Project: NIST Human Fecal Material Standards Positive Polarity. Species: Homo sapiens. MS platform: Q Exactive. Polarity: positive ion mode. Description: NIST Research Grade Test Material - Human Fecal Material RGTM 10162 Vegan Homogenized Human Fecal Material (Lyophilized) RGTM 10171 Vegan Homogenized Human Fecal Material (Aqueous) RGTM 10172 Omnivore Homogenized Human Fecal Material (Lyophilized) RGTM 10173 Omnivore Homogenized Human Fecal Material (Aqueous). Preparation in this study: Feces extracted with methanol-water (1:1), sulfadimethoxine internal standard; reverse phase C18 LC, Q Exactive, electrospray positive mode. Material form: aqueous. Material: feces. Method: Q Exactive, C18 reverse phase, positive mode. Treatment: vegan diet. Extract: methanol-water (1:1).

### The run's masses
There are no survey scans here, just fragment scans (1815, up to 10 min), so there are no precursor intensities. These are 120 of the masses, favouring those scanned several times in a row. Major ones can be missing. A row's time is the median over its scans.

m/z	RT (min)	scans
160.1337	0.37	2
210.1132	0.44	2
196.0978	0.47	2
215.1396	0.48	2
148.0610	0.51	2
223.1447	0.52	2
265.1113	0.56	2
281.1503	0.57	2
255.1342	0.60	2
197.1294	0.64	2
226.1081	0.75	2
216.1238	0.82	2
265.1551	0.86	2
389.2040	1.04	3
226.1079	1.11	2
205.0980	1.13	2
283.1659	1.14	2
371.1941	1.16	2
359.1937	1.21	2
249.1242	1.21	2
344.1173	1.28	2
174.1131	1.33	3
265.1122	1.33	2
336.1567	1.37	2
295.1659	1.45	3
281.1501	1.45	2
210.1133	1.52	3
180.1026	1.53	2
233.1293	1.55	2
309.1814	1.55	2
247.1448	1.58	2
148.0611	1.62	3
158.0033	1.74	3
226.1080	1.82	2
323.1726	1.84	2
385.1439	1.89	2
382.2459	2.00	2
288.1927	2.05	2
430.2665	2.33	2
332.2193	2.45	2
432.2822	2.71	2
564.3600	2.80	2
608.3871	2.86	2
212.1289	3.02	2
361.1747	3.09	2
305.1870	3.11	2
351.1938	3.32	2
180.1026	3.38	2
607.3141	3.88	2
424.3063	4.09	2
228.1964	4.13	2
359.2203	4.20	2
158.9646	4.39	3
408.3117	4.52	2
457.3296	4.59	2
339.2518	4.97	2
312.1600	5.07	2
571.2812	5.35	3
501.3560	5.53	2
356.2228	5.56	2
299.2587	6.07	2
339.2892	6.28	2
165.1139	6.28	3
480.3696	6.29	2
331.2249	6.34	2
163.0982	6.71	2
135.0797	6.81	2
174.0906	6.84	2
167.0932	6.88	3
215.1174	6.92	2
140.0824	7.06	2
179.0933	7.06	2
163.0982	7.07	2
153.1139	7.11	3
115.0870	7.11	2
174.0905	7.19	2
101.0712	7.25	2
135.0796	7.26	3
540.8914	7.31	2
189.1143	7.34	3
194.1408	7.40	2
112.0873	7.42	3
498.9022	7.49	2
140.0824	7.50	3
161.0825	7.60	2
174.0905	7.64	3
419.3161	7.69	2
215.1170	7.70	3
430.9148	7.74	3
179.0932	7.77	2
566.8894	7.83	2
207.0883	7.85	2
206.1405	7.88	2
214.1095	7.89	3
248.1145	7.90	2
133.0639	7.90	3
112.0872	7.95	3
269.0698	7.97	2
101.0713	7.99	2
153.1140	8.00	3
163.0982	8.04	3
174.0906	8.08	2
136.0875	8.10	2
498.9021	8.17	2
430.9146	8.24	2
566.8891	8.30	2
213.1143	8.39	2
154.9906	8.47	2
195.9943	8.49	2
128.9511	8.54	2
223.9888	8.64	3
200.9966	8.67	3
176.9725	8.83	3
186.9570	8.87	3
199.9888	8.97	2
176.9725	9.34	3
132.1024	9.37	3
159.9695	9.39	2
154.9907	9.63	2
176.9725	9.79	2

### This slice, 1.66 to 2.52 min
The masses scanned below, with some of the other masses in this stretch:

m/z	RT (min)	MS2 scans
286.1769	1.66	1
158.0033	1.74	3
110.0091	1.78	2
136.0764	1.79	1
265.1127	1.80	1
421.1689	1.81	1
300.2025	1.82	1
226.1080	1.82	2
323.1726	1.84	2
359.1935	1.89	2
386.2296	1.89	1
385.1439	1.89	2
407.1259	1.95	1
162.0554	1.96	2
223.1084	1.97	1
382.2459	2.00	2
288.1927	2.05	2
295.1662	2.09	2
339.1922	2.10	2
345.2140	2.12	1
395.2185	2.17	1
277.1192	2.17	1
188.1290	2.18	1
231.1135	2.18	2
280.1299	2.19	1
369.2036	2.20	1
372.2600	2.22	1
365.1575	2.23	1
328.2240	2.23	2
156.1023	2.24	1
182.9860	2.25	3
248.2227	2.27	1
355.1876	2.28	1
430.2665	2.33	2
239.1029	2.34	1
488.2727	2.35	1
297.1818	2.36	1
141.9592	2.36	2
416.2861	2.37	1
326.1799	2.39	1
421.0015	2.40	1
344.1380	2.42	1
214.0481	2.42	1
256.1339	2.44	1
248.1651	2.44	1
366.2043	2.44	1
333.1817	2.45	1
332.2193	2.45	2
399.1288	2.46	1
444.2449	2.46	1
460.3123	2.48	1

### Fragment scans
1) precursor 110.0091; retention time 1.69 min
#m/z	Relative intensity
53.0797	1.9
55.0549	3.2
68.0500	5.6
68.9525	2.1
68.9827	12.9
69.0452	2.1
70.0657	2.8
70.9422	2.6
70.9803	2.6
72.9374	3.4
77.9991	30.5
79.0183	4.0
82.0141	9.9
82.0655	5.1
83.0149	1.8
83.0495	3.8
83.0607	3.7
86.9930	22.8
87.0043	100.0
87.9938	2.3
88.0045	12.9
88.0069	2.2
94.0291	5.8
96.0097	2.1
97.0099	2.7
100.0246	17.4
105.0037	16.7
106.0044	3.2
Likely magnesium adduct ion: MgC3H4NO2+.

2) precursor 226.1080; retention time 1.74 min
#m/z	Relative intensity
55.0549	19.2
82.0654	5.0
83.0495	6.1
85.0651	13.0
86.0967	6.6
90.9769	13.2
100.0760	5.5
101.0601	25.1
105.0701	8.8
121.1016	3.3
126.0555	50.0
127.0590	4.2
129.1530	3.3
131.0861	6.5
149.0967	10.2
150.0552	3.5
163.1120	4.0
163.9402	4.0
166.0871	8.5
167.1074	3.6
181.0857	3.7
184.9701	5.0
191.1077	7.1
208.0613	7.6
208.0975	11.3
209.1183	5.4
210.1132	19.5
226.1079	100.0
C11H16NO4+; most likely C11H15NO4 as [M+H]+. No structure assigned.
Peaks: 55.0549: C4H7+; 82.0654: C5H8N+; 83.0495: C5H7O+; 85.0651: C5H9O+; 86.0967: C5H12N+; 100.0760: C5H10NO+; 101.0601: C5H9O2+; 105.0701: C8H9+; 121.1016: C9H13+; 126.0555: C6H8NO2+; 131.0861: C10H11+; 149.0967: C10H13O+; 150.0552: C8H8NO2+; 166.0871: C9H12NO2+; 167.1074: C10H15O2+; 181.0857: C10H13O3+; 208.0975: C11H14NO3+; 226.1079: precursor

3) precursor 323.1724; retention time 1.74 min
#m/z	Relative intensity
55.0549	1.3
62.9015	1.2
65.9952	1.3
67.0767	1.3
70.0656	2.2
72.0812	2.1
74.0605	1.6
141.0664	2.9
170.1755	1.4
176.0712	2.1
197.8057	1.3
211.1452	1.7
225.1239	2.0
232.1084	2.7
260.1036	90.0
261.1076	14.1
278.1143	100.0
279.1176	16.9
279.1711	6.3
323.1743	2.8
Neutral losses: C2H7N to 278.1143. Tentative formulas, best first: C15H23N4O4+ 0.63. Top candidate: [M+H]+ of C15H22N4O4. Assuming C15H23N4O4+: fragment formulas: 278.1143 C13H16N3O4+, 260.1036 C13H14N3O3+. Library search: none.

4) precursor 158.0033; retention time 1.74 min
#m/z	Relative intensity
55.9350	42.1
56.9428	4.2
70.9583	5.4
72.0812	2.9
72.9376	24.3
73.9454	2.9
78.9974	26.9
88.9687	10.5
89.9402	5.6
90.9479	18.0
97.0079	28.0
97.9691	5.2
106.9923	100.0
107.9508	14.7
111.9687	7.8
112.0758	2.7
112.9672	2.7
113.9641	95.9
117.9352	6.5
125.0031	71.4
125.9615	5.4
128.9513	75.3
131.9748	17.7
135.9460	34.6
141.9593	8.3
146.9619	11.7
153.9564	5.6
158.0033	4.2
Likely inorganic or metal-containing ion. A better scan would help confirm this.

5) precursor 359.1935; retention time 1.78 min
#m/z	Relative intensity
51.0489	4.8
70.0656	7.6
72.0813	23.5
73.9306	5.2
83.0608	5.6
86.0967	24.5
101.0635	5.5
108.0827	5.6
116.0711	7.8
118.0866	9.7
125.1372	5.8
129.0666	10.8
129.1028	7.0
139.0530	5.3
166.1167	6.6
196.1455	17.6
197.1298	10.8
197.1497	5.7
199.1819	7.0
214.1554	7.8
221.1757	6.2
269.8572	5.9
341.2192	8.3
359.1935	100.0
Ion formula probably C15H27N4O6+. A better scan would help confirm this.
Peaks: 70.0656: C4H8N+; 72.0813: C4H10N+; 83.0608: C4H7N2+; 86.0967: C5H12N+; 116.0711: C5H10NO2+; 118.0866: C5H12NO2+; 129.0666: C5H9N2O2+; 129.1028: C6H13N2O+; 196.1455: C10H18N3O+; 197.1298: C10H17N2O2+; 199.1819: C11H23N2O+; 214.1554: C10H20N3O2+; 221.1757: C11H25O4+; 359.1935: precursor

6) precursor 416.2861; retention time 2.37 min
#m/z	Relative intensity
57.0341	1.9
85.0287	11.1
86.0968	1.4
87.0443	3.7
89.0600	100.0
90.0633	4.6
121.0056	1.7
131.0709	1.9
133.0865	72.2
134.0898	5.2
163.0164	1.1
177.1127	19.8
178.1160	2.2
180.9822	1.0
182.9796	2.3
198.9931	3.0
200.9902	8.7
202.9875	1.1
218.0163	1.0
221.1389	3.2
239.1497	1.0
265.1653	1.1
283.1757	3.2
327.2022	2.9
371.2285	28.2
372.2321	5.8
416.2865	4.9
C18H42NO9+; most likely C18H38O9 as [M+NH4]+. No structure assigned. Likely class: Organooxygen compounds.
Structure candidates for C18H38O9 [M+NH4]+, most likely first: 3,6,9,12,15,18,21,24-octaoxahexacosan-1-ol, CCOCCOCCOCCOCCOCCOCCOCCOCCO (41%); none of these (59%)
Peaks: 85.0287: C4H5O2+; 89.0600: C4H9O2+; 133.0865: C6H13O3+; 177.1127: C8H17O4+; 371.2285: C16H35O9+; 416.2865: precursor

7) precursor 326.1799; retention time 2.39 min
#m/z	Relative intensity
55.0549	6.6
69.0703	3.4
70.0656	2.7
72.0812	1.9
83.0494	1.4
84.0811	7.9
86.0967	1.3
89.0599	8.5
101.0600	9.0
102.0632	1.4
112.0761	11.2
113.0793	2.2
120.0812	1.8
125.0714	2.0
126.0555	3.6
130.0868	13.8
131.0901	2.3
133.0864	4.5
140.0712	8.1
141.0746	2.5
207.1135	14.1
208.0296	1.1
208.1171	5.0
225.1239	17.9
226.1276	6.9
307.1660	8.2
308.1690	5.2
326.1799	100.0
Ion formula probably C16H25N2O5+. The selected precursor is its M+1 isotope peak.

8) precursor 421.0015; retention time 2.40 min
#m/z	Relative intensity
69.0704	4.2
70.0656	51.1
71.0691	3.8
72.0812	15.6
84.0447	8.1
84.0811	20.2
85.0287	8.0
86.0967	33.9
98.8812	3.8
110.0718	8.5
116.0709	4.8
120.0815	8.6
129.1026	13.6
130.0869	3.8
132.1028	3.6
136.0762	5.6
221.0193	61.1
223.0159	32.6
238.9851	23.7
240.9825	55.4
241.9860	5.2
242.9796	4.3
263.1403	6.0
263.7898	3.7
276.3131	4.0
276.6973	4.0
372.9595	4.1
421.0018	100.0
Small ions: 136.0762 C8H10NO+, 132.1028 C6H14NO2+, 130.0869 C6H12NO2+, 129.1026 C6H13N2O+, 120.0815 C8H10N+, 116.0709 C5H10NO2+, 110.0718 C5H8N3+, 86.0967 C5H12N+, 85.0287 C4H5O2+, 84.0811 C5H10N+, 84.0447 C4H6NO+, 72.0812 C4H10N+, 70.0656 C4H8N+, 69.0704 C5H9+. No confident formula. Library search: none.

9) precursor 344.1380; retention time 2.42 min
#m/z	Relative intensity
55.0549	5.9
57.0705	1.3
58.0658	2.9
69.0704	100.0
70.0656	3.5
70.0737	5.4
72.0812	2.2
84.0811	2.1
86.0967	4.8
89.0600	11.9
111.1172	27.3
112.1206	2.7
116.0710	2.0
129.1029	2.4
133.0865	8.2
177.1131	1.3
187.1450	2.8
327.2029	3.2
Small ions: 133.0865 C6H13O3+, 111.1172 C8H15+, 89.0600 C4H9O2+, 69.0704 C5H9+, 55.0549 C4H7+. Tentative formulas, best first: C12H26NO8S+ 0.43. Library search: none.

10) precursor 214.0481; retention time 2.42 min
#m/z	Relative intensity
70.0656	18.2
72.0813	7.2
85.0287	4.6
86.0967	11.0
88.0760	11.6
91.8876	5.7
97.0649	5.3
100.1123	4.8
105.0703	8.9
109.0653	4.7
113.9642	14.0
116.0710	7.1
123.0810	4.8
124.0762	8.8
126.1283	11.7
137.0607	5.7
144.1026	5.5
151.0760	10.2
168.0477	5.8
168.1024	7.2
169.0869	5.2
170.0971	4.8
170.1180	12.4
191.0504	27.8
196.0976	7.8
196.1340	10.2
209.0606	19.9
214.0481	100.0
Ion formula probably C10H9NNaO3+. Another ion of the same compound would help confirm this. Some main peaks are unassigned, so the spectrum may be mixed.

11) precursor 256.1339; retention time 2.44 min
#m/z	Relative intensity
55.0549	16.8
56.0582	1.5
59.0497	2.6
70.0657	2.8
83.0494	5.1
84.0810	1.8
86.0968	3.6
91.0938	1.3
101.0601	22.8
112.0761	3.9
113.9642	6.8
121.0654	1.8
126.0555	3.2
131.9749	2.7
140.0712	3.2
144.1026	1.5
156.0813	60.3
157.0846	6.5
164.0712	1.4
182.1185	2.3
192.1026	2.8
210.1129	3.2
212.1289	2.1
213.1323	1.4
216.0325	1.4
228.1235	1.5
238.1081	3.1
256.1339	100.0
C16H18NO2+; most likely C16H18NO2 as [M]+. No structure assigned. Likely class: Pyridines and derivatives.
Structure candidates for C16H18NO2 [M]+, most likely first: O=C(O)CCCC[n+]1ccc(-c2ccccc2)cc1 (in silico) (18%); O=C(O)CCCC[n+]1cccc(-c2ccccc2)c1 (in silico) (3%); none of these (79%)
Peaks: 55.0549: C4H7+; 59.0497: C3H7O+; 70.0657: C4H8N+; 83.0494: C5H7O+; 86.0968: C5H12N+; 101.0601: C5H9O2+; 112.0761: C6H10NO+; 126.0555: C6H8NO2+; 140.0712: C7H10NO2+; 156.0813: C11H10N+; 192.1026: C11H14NO2+; 256.1339: precursor

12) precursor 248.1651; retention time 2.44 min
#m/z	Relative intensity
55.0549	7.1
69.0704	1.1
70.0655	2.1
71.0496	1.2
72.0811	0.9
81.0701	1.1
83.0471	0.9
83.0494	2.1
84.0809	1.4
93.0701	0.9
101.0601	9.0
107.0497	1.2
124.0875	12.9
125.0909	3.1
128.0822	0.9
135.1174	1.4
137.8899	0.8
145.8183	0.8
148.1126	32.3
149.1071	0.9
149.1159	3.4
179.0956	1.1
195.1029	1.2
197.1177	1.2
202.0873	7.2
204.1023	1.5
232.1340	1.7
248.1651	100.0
Ion formula probably C15H22NO2+.
Peaks: 55.0549: C4H7+; 70.0655: C4H8N+; 83.0494: C5H7O+; 84.0809: C5H10N+; 101.0601: C5H9O2+; 135.1174: C10H15+; 148.1126: C10H14N+; 204.1023: C12H14NO2+; 232.1340: C14H18NO2+; 248.1651: precursor

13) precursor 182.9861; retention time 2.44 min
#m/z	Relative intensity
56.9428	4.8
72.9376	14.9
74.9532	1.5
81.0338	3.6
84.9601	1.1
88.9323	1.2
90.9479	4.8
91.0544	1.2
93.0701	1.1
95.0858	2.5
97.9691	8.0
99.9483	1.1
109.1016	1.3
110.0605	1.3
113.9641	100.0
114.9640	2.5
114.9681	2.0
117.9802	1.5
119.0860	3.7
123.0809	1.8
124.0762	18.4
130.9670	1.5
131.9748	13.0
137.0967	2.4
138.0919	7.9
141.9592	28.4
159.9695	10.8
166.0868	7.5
Likely inorganic or metal-containing ion.

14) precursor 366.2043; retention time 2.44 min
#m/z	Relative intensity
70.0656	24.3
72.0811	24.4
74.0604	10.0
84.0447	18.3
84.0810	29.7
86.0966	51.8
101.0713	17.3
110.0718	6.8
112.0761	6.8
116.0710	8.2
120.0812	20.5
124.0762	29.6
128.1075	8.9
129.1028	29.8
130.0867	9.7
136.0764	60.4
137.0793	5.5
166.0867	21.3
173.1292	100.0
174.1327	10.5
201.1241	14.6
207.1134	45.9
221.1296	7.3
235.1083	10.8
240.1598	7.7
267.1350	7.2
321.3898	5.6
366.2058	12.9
[M+H]+ of C18H27N3O5; a weak lead is Thr-Val-Phe, CC(C)C(NC(=O)C(N)C(C)O)C(=O)NC(Cc1ccccc1)C(=O)O or something close to it.
Peaks: 70.0656: C4H8N+; 72.0811: C4H10N+; 74.0604: C3H8NO+; 84.0447: C4H6NO+; 84.0810: C5H10N+; 86.0966: C5H12N+; 101.0713: C4H9N2O+; 110.0718: C5H8N3+; 112.0761: C6H10NO+; 116.0710: C5H10NO2+; 120.0812: C8H10N+; 124.0762: C7H10NO+; 128.1075: C7H14NO+; 129.1028: C6H13N2O+; 130.0867: C6H12NO2+; 136.0764: C8H10NO+; 166.0867: C9H12NO2+; 173.1292: C8H17N2O2+; 201.1241: C9H17N2O3+; 207.1134: C11H15N2O2+; 221.1296: C12H17N2O2+; 235.1083: C12H15N2O3+; 240.1598: C13H22NO3+; 267.1350: C13H19N2O4+; 366.2058: precursor

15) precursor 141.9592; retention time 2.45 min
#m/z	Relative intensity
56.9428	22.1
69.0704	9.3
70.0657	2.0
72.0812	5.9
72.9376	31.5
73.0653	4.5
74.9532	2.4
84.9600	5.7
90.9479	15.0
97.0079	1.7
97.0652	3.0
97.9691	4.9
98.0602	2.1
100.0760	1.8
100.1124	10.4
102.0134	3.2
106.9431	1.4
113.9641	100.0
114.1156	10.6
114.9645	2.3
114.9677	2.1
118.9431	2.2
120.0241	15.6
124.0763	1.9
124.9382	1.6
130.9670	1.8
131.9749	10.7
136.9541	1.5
Likely inorganic or metal-containing ion.

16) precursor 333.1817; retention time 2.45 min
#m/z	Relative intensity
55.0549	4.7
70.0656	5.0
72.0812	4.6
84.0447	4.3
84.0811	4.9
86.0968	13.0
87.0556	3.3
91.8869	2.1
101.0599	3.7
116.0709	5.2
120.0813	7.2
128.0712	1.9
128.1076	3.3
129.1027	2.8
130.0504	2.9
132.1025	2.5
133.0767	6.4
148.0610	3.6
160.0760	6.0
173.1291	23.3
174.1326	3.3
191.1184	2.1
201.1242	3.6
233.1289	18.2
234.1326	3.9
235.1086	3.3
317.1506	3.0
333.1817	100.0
Tentative formulas, best first: C18H25N2O4+ 0.75. Top candidate: [M+H]+ of C18H24N2O4. Assuming C18H25N2O4+: fragment formulas: 317.1506 C17H21N2O4+, 235.1086 C12H15N2O3+, 233.1289 C13H17N2O2+, 201.1242 C9H17N2O3+, 191.1184 C11H15N2O+, 173.1291 C8H17N2O2+, 160.0760 C10H10NO+, 148.0610 C5H10NO4+, 133.0767 C8H9N2+, 132.1025 C6H14NO2+, 130.0504 C5H8NO3+, 129.1027 C6H13N2O+, 128.1076 C7H14NO+, 128.0712 C6H10NO2+, 120.0813 C8H10N+, 116.0709 C5H10NO2+, 101.0599 C5H9O2+, 87.0556 C3H7N2O+, 86.0968 C5H12N+, 84.0811 C5H10N+, 84.0447 C4H6NO+, 72.0812 C4H10N+, 70.0656 C4H8N+, 55.0549 C4H7+. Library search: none.

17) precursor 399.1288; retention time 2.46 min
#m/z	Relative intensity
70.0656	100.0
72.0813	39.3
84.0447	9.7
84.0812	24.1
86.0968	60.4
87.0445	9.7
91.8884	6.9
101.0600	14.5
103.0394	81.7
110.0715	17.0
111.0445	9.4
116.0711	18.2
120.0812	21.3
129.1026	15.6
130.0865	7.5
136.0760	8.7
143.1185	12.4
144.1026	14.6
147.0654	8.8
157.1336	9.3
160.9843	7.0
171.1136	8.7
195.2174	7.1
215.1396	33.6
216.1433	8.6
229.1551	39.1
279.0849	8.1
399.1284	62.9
[M+Na]+ of C17H20N4O6, probably Riboflavin, Cc1cc2nc3c(=O)[nH]c(=O)nc-3n(CC(O)C(O)C(O)CO)c2cc1C. Another ion of the same compound would help confirm this.
Peaks: 70.0656: C4H8N+; 72.0813: C4H10N+; 84.0447: C4H6NO+; 84.0812: C5H10N+; 86.0968: C5H12N+; 87.0445: C4H7O2+; 101.0600: C5H9O2+; 103.0394: C4H7O3+; 110.0715: C5H8N3+; 111.0445: C6H7O2+; 116.0711: C5H10NO2+; 120.0812: C8H10N+; 129.1026: C6H13N2O+; 130.0865: C6H12NO2+; 136.0760: C8H10NO+; 143.1185: C7H15N2O+; 144.1026: C7H14NO2+; 171.1136: C8H15N2O2+; 279.0849: C12H16NaO6+; 399.1284: precursor

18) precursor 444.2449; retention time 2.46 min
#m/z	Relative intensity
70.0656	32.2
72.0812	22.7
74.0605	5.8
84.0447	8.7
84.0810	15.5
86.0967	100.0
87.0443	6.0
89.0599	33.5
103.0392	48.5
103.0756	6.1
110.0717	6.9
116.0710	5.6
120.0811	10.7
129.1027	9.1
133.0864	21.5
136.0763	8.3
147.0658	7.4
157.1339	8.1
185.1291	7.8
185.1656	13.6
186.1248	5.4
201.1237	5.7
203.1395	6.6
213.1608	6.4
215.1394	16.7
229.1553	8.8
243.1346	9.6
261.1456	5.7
Ion formula probably C18H38NO11+. A better scan would help confirm this.
Peaks: 87.0443: C4H7O2+; 89.0599: C4H9O2+; 103.0392: C4H7O3+; 103.0756: C5H11O2+; 133.0864: C6H13O3+; 147.0658: C6H11O4+

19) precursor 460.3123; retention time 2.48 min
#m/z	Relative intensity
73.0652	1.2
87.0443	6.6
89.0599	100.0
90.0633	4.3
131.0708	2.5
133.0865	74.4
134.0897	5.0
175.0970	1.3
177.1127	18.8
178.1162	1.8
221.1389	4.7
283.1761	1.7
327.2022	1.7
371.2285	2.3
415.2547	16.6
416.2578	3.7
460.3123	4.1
Tentatively PEG-10EO, CCOCCOCCOCCOCCOCCOCCOCCOCCOCCO (C20H42O10, [M+NH4]+).
Structure candidates for C20H42O10 [M+NH4]+, most likely first: PEG-10EO, CCOCCOCCOCCOCCOCCOCCOCCOCCOCCO (55%); none of these (45%)
Peaks: 87.0443: C4H7O2+; 89.0599: C4H9O2+; 133.0865: C6H13O3+; 177.1127: C8H17O4+; 221.1389: C10H21O5+; 415.2547: C18H39O10+; 460.3123: precursor

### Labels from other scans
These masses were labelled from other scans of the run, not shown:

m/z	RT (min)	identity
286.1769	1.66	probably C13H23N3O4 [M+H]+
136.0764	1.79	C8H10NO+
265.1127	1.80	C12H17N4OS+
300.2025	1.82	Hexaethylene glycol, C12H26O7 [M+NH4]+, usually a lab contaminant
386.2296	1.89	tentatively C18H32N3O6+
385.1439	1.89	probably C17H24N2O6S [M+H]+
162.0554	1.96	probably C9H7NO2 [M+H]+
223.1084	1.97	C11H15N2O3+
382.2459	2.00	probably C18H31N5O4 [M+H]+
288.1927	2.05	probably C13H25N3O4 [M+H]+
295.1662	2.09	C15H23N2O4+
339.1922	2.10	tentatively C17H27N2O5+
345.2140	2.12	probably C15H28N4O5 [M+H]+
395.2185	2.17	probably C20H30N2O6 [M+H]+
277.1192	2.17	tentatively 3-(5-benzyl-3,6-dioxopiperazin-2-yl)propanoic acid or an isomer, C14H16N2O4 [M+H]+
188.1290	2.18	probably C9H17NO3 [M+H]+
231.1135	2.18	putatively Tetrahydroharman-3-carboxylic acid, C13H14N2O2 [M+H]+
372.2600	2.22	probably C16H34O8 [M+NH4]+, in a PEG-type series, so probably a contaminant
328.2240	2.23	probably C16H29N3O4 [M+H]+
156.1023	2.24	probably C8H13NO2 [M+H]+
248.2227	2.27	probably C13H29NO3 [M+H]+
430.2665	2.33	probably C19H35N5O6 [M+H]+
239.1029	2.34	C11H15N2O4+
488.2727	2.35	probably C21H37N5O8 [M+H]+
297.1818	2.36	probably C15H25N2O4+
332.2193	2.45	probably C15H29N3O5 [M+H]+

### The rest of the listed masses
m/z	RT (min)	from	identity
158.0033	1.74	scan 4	probably an inorganic or metal-containing ion
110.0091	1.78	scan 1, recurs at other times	probably a magnesium adduct ion (perhaps background, or a peak's tail)
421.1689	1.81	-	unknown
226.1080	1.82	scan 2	probably C11H15NO4 [M+H]+
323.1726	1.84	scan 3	unknown
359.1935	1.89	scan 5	tentatively C15H27N4O6+
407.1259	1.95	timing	probably [M+Na]+ of the molecule that gives 385.1439 (C17H24N2O6S)
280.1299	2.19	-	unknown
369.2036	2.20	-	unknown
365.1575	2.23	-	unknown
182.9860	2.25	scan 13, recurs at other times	probably an inorganic or metal-containing ion (perhaps background, or a peak's tail)
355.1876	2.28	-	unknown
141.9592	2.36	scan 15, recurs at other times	probably an inorganic or metal-containing ion (perhaps background, or a peak's tail)
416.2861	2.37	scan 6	probably C18H38O9 [M+NH4]+, in a PEG-type series, so probably a contaminant
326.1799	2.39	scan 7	perhaps an isotope peak of C16H25N2O5+
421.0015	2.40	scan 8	unknown
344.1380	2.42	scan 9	unknown
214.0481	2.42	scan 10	tentatively C10H9NNaO3+ (the spectrum may be mixed)
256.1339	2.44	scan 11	probably C16H18NO2 [M]+
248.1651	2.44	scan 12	tentatively C15H22NO2+
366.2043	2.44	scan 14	tentatively Thr-Val-Phe or an isomer, C18H27N3O5 [M+H]+
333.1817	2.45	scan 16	unknown
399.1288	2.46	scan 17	likely Riboflavin, C17H20N4O6 [M+Na]+
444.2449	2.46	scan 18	tentatively C18H38NO11+, in a PEG-type series, so probably a contaminant
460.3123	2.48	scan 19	tentatively PEG-10EO, C20H42O10 [M+NH4]+, usually a lab contaminant

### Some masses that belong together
- At 1.89 min, 2 masses probably come from one molecule, C17H24N2O6S: 385.1439 [M+H]+ and 407.1259 [M+Na]+.